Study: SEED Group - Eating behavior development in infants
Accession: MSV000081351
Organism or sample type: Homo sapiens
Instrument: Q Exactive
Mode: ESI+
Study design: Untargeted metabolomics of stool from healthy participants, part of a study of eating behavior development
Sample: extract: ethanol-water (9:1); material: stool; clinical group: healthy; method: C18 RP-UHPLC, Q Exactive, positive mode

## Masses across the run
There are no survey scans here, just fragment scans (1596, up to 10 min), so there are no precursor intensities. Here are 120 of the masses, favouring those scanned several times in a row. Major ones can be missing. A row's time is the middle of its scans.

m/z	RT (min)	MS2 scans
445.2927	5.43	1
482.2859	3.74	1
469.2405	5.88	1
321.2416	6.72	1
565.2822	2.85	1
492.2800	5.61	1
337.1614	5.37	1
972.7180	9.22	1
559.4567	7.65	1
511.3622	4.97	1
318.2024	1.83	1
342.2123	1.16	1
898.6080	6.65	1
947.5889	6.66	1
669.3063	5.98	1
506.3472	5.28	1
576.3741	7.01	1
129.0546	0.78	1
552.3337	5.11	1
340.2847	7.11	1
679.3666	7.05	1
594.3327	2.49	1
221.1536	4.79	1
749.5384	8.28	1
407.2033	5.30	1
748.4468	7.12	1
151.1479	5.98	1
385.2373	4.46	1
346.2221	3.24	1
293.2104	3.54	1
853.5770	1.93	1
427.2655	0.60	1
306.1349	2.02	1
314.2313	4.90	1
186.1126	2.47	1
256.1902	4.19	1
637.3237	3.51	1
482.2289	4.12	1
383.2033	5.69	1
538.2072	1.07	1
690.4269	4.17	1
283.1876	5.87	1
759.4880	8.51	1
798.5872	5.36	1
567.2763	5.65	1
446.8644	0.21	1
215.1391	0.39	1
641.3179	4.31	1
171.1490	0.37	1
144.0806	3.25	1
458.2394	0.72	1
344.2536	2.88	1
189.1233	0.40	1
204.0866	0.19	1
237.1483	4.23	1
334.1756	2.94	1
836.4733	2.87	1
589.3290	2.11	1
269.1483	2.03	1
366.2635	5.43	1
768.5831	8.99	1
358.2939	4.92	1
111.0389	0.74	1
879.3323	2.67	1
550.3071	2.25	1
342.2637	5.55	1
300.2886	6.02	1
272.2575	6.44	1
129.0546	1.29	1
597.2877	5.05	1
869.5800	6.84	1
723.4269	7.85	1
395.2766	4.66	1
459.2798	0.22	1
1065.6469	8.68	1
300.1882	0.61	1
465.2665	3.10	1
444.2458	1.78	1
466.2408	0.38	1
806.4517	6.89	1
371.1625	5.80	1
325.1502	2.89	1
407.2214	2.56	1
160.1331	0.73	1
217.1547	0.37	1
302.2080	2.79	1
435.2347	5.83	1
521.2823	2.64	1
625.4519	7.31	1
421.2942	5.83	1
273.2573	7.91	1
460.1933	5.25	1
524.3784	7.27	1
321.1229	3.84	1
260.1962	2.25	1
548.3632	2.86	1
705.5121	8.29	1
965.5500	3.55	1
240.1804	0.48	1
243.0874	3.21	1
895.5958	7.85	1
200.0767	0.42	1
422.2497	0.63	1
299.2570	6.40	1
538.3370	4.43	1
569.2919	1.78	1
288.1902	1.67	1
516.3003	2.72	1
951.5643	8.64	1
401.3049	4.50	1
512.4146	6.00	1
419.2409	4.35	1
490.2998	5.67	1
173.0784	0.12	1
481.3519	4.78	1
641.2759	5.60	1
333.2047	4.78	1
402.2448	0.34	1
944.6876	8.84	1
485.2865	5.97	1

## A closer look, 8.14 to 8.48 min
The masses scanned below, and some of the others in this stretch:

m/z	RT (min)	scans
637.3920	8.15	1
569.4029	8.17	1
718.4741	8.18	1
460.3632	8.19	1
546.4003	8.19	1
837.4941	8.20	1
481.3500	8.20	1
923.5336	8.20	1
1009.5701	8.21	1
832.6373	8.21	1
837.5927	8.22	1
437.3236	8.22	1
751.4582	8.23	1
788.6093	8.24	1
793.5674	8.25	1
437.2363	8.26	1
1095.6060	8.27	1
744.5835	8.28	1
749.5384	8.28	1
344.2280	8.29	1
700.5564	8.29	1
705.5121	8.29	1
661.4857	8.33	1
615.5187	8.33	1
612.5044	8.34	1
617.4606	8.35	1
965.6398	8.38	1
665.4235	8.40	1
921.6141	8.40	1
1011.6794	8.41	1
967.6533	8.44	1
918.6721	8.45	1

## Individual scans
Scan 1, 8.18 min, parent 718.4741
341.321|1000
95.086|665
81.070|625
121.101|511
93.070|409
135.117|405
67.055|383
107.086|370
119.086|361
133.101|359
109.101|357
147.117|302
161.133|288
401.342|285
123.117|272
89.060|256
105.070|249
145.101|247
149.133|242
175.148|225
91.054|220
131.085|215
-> Level 4: C37H64O12 | [M+NH4]+.
Fragment ions:
  67.055 C5H7+
  81.070 C6H9+
  89.060 C4H9O2+
  91.054 C7H7+
  93.070 C7H9+
  95.086 C7H11+
  105.070 C8H9+
  107.086 C8H11+
  109.101 C8H13+
  119.086 C9H11+
  123.117 C9H15+
  131.085 C10H11+
  135.117 C10H15+
  145.101 C11H13+
  147.117 C11H15+
  149.133 C11H17+
  161.133 C12H17+
  175.148 C13H19+
  341.321 C25H41+
  401.342 C27H45O2+

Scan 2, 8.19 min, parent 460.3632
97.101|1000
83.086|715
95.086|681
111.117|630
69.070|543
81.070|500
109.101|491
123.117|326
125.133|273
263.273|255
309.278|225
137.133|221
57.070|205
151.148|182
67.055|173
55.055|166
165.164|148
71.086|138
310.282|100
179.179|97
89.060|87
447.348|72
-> Ion C25H50NO6+, likely [M+NH4]+ of C25H46O6; structure open.
Fragment ions:
  55.055 C4H7+
  57.070 C4H9+
  67.055 C5H7+
  69.070 C5H9+
  71.086 C5H11+
  81.070 C6H9+
  83.086 C6H11+
  95.086 C7H11+
  97.101 C7H13+
  109.101 C8H13+
  111.117 C8H15+
  123.117 C9H15+
  125.133 C9H17+
  137.133 C10H17+
  151.148 C11H19+
  165.164 C12H21+
  179.179 C13H23+
  263.273 C19H35+ (loss of C6H15NO6)
  309.278 C20H37O2+ (loss of C5H13NO4)

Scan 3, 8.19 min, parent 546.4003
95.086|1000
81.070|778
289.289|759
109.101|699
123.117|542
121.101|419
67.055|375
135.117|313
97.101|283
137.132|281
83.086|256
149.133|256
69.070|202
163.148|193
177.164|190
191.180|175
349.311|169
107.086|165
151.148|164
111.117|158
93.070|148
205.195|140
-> Ion C29H56NO8+, likely [M+NH4]+ of C29H52O8; structure open. Class: Carboxylic acids and derivatives.
Fragment ions:
  67.055 C5H7+
  69.070 C5H9+
  81.070 C6H9+
  83.086 C6H11+
  93.070 C7H9+
  95.086 C7H11+
  97.101 C7H13+
  107.086 C8H11+
  109.101 C8H13+
  111.117 C8H15+
  123.117 C9H15+
  135.117 C10H15+
  137.132 C10H17+
  149.133 C11H17+
  151.148 C11H19+
  163.148 C12H19+
  177.164 C13H21+
  191.180 C14H23+
  205.195 C15H25+
  289.289 C21H37+
  349.311 C23H41O2+ (loss of C6H15NO6)

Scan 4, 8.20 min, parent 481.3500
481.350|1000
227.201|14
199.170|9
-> Ion C26H50NaO6+, likely [M+Na]+ of C26H50O6; structure open. This ion alone may not settle the call.
Fragment ions:
  199.170 C12H23O2+
  227.201 C14H27O2+
  481.350 precursor

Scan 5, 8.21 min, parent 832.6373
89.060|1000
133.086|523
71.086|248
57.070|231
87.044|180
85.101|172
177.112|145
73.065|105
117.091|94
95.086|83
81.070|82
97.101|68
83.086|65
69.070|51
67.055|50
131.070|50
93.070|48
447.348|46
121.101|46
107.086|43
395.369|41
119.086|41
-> [M+NH4]+ of C42H86O14; a weak lead is CCCCCCCCCCCCCCCCOCCOCCOCCOCCOCCOCCOCCOCCOCCOCCOCCOCCOCCO or something close to it. Class: Organooxygen compounds.
Fragment ions:
  57.070 C4H9+
  67.055 C5H7+
  69.070 C5H9+
  71.086 C5H11+
  73.065 C4H9O+
  81.070 C6H9+
  83.086 C6H11+
  85.101 C6H13+
  87.044 C4H7O2+
  89.060 C4H9O2+
  93.070 C7H9+
  95.086 C7H11+
  97.101 C7H13+
  107.086 C8H11+
  117.091 C6H13O2+
  119.086 C9H11+
  131.070 C6H11O3+
  177.112 C8H17O4+
  395.369 C29H47+
  447.348 C28H47O4+

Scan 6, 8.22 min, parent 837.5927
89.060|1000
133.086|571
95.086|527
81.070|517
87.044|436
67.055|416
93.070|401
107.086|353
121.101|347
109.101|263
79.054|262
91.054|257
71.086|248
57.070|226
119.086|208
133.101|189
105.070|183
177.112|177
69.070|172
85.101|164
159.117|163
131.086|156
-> Elutes with scan 5, and the two masses fit one molecule, C42H86O14, as [M+NH4]+ there and [M+Na]+ here. So this ion is probably C42H86NaO14+.
Fragment ions:
  57.070 C4H9+
  67.055 C5H7+
  69.070 C5H9+
  71.086 C5H11+
  79.054 C6H7+
  81.070 C6H9+
  85.101 C6H13+
  87.044 C4H7O2+
  89.060 C4H9O2+
  91.054 C7H7+
  93.070 C7H9+
  95.086 C7H11+
  105.070 C8H9+
  107.086 C8H11+
  109.101 C8H13+
  119.086 C9H11+
  131.086 C10H11+
  159.117 C12H15+
  177.112 C8H17O4+

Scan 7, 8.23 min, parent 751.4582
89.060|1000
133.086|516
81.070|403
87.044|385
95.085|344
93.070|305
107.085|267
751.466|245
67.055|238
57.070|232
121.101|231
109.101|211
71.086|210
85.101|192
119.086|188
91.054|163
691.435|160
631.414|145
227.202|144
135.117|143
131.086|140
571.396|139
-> Ion formula probably C41H67O12+. This scan alone may not settle the call.
Fragment ions:
  57.070 C4H9+
  67.055 C5H7+
  71.086 C5H11+
  81.070 C6H9+
  85.101 C6H13+
  87.044 C4H7O2+
  91.054 C7H7+
  93.070 C7H9+
  95.085 C7H11+
  107.085 C8H11+
  109.101 C8H13+
  119.086 C9H11+
  131.086 C10H11+
  135.117 C10H15+
  227.202 C14H27O2+
  751.466 precursor

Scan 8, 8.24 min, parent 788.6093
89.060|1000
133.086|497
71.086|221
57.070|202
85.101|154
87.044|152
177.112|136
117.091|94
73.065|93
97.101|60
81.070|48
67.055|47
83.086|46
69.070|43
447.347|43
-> Ion C40H86NO13+, likely [M+NH4]+ of C40H82O13; structure open. Class: Organooxygen compounds.
Fragment ions:
  57.070 C4H9+
  67.055 C5H7+
  69.070 C5H9+
  71.086 C5H11+
  73.065 C4H9O+
  81.070 C6H9+
  83.086 C6H11+
  85.101 C6H13+
  87.044 C4H7O2+
  89.060 C4H9O2+
  97.101 C7H13+
  117.091 C6H13O2+
  177.112 C8H17O4+

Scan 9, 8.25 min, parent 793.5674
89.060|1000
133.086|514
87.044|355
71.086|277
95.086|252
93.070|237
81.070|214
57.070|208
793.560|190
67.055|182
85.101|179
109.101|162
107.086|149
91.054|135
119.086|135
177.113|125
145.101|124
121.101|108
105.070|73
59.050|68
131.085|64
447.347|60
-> Elutes with scan 8, and the two masses fit one molecule, C40H82O13, as [M+NH4]+ there and [M+Na]+ here. That would make the ion C40H82NaO13+.
Fragment ions:
  57.070 C4H9+
  59.050 C3H7O+
  67.055 C5H7+
  71.086 C5H11+
  81.070 C6H9+
  85.101 C6H13+
  87.044 C4H7O2+
  89.060 C4H9O2+
  91.054 C7H7+
  93.070 C7H9+
  95.086 C7H11+
  105.070 C8H9+
  107.086 C8H11+
  109.101 C8H13+
  119.086 C9H11+
  131.085 C10H11+
  145.101 C11H13+
  177.113 C8H17O4+
  793.560 precursor

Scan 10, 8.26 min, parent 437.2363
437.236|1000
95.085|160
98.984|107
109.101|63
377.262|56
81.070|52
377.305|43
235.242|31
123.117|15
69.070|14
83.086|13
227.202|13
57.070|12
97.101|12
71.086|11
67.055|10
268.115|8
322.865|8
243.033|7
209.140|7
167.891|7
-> Ion formula probably C18H38NaO10+. This ion alone may not settle the call.
Fragment ions:
  57.070 C4H9+
  67.055 C5H7+
  69.070 C5H9+
  71.086 C5H11+
  81.070 C6H9+
  83.086 C6H11+
  95.085 C7H11+
  97.101 C7H13+
  109.101 C8H13+
  123.117 C9H15+
  437.236 precursor

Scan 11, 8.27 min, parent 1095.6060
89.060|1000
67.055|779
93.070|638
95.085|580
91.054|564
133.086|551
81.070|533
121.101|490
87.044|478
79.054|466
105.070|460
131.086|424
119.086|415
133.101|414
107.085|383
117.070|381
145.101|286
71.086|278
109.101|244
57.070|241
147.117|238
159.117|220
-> Fragments with one fitting formula: 159.117 C12H15+, 147.117 C11H15+, 145.101 C11H13+, 131.086 C10H11+, 119.086 C9H11+, 117.070 C9H9+, 109.101 C8H13+, 107.085 C8H11+, 105.070 C8H9+, 95.085 C7H11+, 93.070 C7H9+, 91.054 C7H7+, 89.060 C4H9O2+, 87.044 C4H7O2+, 81.070 C6H9+, 79.054 C6H7+, 71.086 C5H11+, 67.055 C5H7+, 57.070 C4H9+. Often a marker: 91.054 (benzyl or tropylium), 89.060 (polyethylene glycol unit); isomers are possible.

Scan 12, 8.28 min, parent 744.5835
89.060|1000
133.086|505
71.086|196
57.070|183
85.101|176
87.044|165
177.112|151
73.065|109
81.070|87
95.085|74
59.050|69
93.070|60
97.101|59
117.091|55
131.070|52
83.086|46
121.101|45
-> [M+NH4]+ of C38H78O12; a weak lead is CCCCCCCCCCCCCCCCOCCOCCOCCOCCOCCOCCOCCOCCOCCOCCOCCO or something close to it.
Fragment ions:
  57.070 C4H9+
  59.050 C3H7O+
  71.086 C5H11+
  73.065 C4H9O+
  81.070 C6H9+
  83.086 C6H11+
  85.101 C6H13+
  87.044 C4H7O2+
  89.060 C4H9O2+
  93.070 C7H9+
  95.085 C7H11+
  97.101 C7H13+
  117.091 C6H13O2+
  131.070 C6H11O3+
  177.112 C8H17O4+

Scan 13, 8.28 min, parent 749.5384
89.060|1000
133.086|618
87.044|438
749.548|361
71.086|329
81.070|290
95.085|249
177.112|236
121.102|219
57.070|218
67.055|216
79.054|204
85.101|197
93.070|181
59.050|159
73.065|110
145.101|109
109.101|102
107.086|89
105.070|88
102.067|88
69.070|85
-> Appears at about the same time as scan 12, and together they fit one molecule, C38H78O12, as [M+NH4]+ there and [M+Na]+ here. [M+Na]+ of C38H78O12; a weak lead is CCCCCCCCCCCCCCCCOCCOCCOCCOCCOCCOCCOCCOCCOCCOCCOCCO or something close to it. This ion alone may not settle the call.
Fragment ions:
  57.070 C4H9+
  59.050 C3H7O+
  67.055 C5H7+
  69.070 C5H9+
  71.086 C5H11+
  73.065 C4H9O+
  79.054 C6H7+
  81.070 C6H9+
  85.101 C6H13+
  87.044 C4H7O2+
  89.060 C4H9O2+
  93.070 C7H9+
  95.085 C7H11+
  105.070 C8H9+
  107.086 C8H11+
  109.101 C8H13+
  145.101 C11H13+
  177.112 C8H17O4+

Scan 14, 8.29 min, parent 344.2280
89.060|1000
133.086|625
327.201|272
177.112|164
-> heptaethylene glycol, OCCOCCOCCOCCOCCOCCOCCO; C14H30O8, [M+NH4]+. No standard was run. Class: Organooxygen compounds.
Candidates for C14H30O8 [M+NH4]+, with the chance of each:
  heptaethylene glycol, OCCOCCOCCOCCOCCOCCOCCO: 0.96
  not listed: 0.04
Fragment ions:
  89.060 C4H9O2+ from *CCOCCO
  177.112 C8H17O4+ from *CCOCCOCCOCCO
  327.201 C14H31O8+ (loss of NH3)

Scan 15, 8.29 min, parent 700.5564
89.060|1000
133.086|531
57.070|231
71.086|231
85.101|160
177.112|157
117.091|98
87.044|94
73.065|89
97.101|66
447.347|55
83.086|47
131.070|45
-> [M+NH4]+ of C36H74O11; a weak lead is CCCCCCCCCCCCCCCCOCCOCCOCCOCCOCCOCCOCCOCCOCCOCCO or something close to it. Class: Organooxygen compounds.
Candidates for C36H74O11 [M+NH4]+, with the chance of each:
  CCCCCCCCCCCCCCCCOCCOCCOCCOCCOCCOCCOCCOCCOCCOCCO: 0.40
  not listed: 0.60
Fragment ions:
  57.070 C4H9+
  71.086 C5H11+
  73.065 C4H9O+
  83.086 C6H11+
  85.101 C6H13+
  87.044 C4H7O2+
  89.060 C4H9O2+
  97.101 C7H13+
  117.091 C6H13O2+
  131.070 C6H11O3+
  177.112 C8H17O4+

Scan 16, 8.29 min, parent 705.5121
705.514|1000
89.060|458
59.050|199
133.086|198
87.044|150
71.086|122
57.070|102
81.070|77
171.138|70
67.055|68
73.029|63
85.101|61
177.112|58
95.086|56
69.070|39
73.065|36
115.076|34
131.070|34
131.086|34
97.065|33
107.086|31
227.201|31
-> Appears at about the same time as scan 15, and together they fit one molecule, C36H74O11, as [M+NH4]+ there and [M+Na]+ here. The ion is then C36H74NaO11+.
Fragment ions:
  57.070 C4H9+
  59.050 C3H7O+
  67.055 C5H7+
  69.070 C5H9+
  71.086 C5H11+
  73.029 C3H5O2+
  73.065 C4H9O+
  81.070 C6H9+
  85.101 C6H13+
  87.044 C4H7O2+
  89.060 C4H9O2+
  95.086 C7H11+
  97.065 C6H9O+
  107.086 C8H11+
  115.076 C6H11O2+
  131.070 C6H11O3+
  131.086 C10H11+
  171.138 C10H19O2+
  177.112 C8H17O4+
  227.201 C14H27O2+
  705.514 precursor

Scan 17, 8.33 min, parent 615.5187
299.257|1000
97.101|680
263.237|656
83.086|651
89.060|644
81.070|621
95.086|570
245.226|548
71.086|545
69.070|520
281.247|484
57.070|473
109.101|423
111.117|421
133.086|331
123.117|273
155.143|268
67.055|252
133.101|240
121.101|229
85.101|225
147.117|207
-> Fragments with one fitting formula: 155.143 C10H19O+, 147.117 C11H15+, 123.117 C9H15+, 111.117 C8H15+, 109.101 C8H13+, 97.101 C7H13+, 95.086 C7H11+, 89.060 C4H9O2+, 85.101 C6H13+, 83.086 C6H11+, 81.070 C6H9+, 71.086 C5H11+, 69.070 C5H9+, 67.055 C5H7+, 57.070 C4H9+. Often a marker: 89.060 (polyethylene glycol unit); isomers are possible.

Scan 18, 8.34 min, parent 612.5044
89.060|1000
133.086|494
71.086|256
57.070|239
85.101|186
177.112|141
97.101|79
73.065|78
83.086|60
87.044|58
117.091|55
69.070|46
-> [M+NH4]+ of C32H66O9; a weak lead is CCCCCCCCCCCCCCCCOCCOCCOCCOCCOCCOCCOCCOCCO or something close to it. Class: Organooxygen compounds.
Fragment ions:
  57.070 C4H9+
  69.070 C5H9+
  71.086 C5H11+
  73.065 C4H9O+
  83.086 C6H11+
  85.101 C6H13+
  87.044 C4H7O2+
  97.101 C7H13+
  117.091 C6H13O2+

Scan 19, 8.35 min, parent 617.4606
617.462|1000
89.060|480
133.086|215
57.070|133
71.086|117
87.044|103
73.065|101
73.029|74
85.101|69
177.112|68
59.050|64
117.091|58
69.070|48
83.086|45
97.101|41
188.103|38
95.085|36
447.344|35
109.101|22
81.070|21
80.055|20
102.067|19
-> Appears at about the same time as scan 18, and the two masses fit one molecule, C32H66O9, as [M+NH4]+ there and [M+Na]+ here. [M+Na]+ of C32H66O9; a weak lead is CCCCCCCCCCCCCCCCOCCOCCOCCOCCOCCOCCOCCOCCO or something close to it. Class: Organooxygen compounds. This ion alone may not settle the call.
Fragment ions:
  57.070 C4H9+
  59.050 C3H7O+
  69.070 C5H9+
  71.086 C5H11+
  73.029 C3H5O2+
  73.065 C4H9O+
  81.070 C6H9+
  83.086 C6H11+
  85.101 C6H13+
  87.044 C4H7O2+
  95.085 C7H11+
  97.101 C7H13+
  109.101 C8H13+
  117.091 C6H13O2+
  617.462 precursor

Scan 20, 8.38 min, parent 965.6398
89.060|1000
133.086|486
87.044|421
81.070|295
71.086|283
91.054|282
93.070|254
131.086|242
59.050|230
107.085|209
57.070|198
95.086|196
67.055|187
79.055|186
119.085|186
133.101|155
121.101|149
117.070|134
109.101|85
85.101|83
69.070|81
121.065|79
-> Fragments with one fitting formula: 131.086 C10H11+, 121.065 C8H9O+, 119.085 C9H11+, 117.070 C9H9+, 109.101 C8H13+, 107.085 C8H11+, 95.086 C7H11+, 93.070 C7H9+, 91.054 C7H7+, 89.060 C4H9O2+, 87.044 C4H7O2+, 85.101 C6H13+, 81.070 C6H9+, 79.055 C6H7+, 71.086 C5H11+, 69.070 C5H9+, 67.055 C5H7+, 59.050 C3H7O+, 57.070 C4H9+. Often a marker: 91.054 (benzyl or tropylium), 89.060 (polyethylene glycol unit); isomers are possible.

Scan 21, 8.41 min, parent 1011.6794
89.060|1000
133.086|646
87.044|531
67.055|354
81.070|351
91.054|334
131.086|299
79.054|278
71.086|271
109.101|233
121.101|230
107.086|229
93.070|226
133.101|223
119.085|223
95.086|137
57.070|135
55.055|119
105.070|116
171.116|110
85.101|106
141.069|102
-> Ion C50H100NaO18+, likely [M+Na]+ of C50H100O18; structure open. This ion alone may not settle the call.
Fragment ions:
  55.055 C4H7+
  57.070 C4H9+
  67.055 C5H7+
  71.086 C5H11+
  79.054 C6H7+
  81.070 C6H9+
  85.101 C6H13+
  87.044 C4H7O2+
  89.060 C4H9O2+
  91.054 C7H7+
  93.070 C7H9+
  95.086 C7H11+
  105.070 C8H9+
  107.086 C8H11+
  109.101 C8H13+
  119.085 C9H11+
  131.086 C10H11+
  141.069 C11H9+
  171.116 C13H15+

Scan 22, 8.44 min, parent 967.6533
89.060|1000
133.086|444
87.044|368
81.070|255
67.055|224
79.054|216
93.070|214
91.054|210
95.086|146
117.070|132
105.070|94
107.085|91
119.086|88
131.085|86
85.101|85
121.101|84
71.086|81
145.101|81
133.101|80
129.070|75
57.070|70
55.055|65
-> Ion C48H96NaO17+, likely [M+Na]+ of C48H96O17; structure open. This ion alone may not settle the call.
Fragment ions:
  55.055 C4H7+
  57.070 C4H9+
  67.055 C5H7+
  71.086 C5H11+
  79.054 C6H7+
  81.070 C6H9+
  85.101 C6H13+
  87.044 C4H7O2+
  89.060 C4H9O2+
  91.054 C7H7+
  93.070 C7H9+
  95.086 C7H11+
  105.070 C8H9+
  107.085 C8H11+
  117.070 C9H9+
  119.086 C9H11+
  129.070 C10H9+
  131.085 C10H11+
  145.101 C11H13+

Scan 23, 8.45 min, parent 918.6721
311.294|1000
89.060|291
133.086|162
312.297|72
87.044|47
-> Likely CCCCCCCCCCCCCCCCCC(=O)OCCOCCOCCOCCOCCOCCOCCOCCOCCOCCOCCOCCOCCOCCO or a close isomer (C46H92O16, [M+NH4]+). Class: Fatty Acyls.
Fragment ions:
  87.044 C4H7O2+
  89.060 C4H9O2+
  311.294 C20H39O2+

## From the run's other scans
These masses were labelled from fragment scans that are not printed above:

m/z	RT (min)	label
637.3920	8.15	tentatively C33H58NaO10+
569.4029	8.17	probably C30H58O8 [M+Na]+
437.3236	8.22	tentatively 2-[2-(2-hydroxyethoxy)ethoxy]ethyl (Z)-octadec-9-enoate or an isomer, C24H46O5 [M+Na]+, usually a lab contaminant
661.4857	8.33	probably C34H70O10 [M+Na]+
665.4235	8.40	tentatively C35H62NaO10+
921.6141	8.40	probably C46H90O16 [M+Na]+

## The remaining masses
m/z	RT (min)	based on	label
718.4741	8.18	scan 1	probably C37H64O12 [M+NH4]+
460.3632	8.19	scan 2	probably C25H46O6 [M+NH4]+
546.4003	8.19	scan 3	probably C29H52O8 [M+NH4]+
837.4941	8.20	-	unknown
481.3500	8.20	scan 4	probably C26H50O6 [M+Na]+
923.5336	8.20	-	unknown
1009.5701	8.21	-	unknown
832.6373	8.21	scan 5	tentatively CCCCCCCCCCCCCCCCOCCOCCOCCOCCOCCOCCOCCOCCOCCOCCOCCOCCOCCO or an isomer, C42H86O14 [M+NH4]+, usually a lab contaminant
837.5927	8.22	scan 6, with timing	probably [M+Na]+ of the molecule that gives 832.6373 (C42H86O14), usually a lab contaminant
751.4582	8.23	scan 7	tentatively C41H67O12+
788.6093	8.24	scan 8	probably C40H82O13 [M+NH4]+
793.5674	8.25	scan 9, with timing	probably [M+Na]+ of the molecule that gives 788.6093 (C40H82O13)
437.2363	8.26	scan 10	tentatively C18H38NaO10+
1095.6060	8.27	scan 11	unknown
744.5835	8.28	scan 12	tentatively CCCCCCCCCCCCCCCCOCCOCCOCCOCCOCCOCCOCCOCCOCCOCCOCCO or an isomer, C38H78O12 [M+NH4]+, usually a lab contaminant
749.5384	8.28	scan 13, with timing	probably [M+Na]+ of the molecule that gives 744.5835 (C38H78O12), usually a lab contaminant
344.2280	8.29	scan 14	heptaethylene glycol, C14H30O8 [M+NH4]+, usually a lab contaminant
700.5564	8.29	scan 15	tentatively CCCCCCCCCCCCCCCCOCCOCCOCCOCCOCCOCCOCCOCCOCCOCCO or an isomer, C36H74O11 [M+NH4]+, usually a lab contaminant
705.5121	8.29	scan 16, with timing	probably [M+Na]+ of the molecule that gives 700.5564 (C36H74O11), usually a lab contaminant
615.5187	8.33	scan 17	unknown
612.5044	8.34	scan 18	tentatively CCCCCCCCCCCCCCCCOCCOCCOCCOCCOCCOCCOCCOCCO or an isomer, C32H66O9 [M+NH4]+, usually a lab contaminant
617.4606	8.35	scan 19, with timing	probably [M+Na]+ of the molecule that gives 612.5044 (tentatively CCCCCCCCCCCCCCCCOCCOCCOCCOCCOCCOCCOCCOCCO or an isomer), usually a lab contaminant
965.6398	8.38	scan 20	unknown
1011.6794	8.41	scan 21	probably C50H100O18 [M+Na]+
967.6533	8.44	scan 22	probably C48H96O17 [M+Na]+
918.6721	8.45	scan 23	likely CCCCCCCCCCCCCCCCCC(=O)OCCOCCOCCOCCOCCOCCOCCOCCOCCOCCOCCOCCOCCOCCO or an isomer, C46H92O16 [M+NH4]+, usually a lab contaminant

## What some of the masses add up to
- At 8.21 min, 2 masses probably come from one molecule, tentatively CCCCCCCCCCCCCCCCOCCOCCOCCOCCOCCOCCOCCOCCOCCOCCOCCOCCOCCO or an isomer (C42H86O14), usually a lab contaminant: 832.6373 [M+NH4]+ and 837.5927 [M+Na]+.
- At 8.24 min, 2 masses probably come from one molecule, C40H82O13: 788.6093 [M+NH4]+ and 793.5674 [M+Na]+.
- At 8.28 min, 2 masses probably come from one molecule, tentatively CCCCCCCCCCCCCCCCOCCOCCOCCOCCOCCOCCOCCOCCOCCOCCOCCO or an isomer (C38H78O12), usually a lab contaminant: 744.5835 [M+NH4]+ and 749.5384 [M+Na]+.
- At 8.29 min, 2 masses probably come from one molecule, tentatively CCCCCCCCCCCCCCCCOCCOCCOCCOCCOCCOCCOCCOCCOCCOCCO or an isomer (C36H74O11), usually a lab contaminant: 700.5564 [M+NH4]+ and 705.5121 [M+Na]+.
- At 8.34 min, 2 masses probably come from one molecule, tentatively CCCCCCCCCCCCCCCCOCCOCCOCCOCCOCCOCCOCCOCCO or an isomer (C32H66O9), usually a lab contaminant: 612.5044 [M+NH4]+ and 617.4606 [M+Na]+.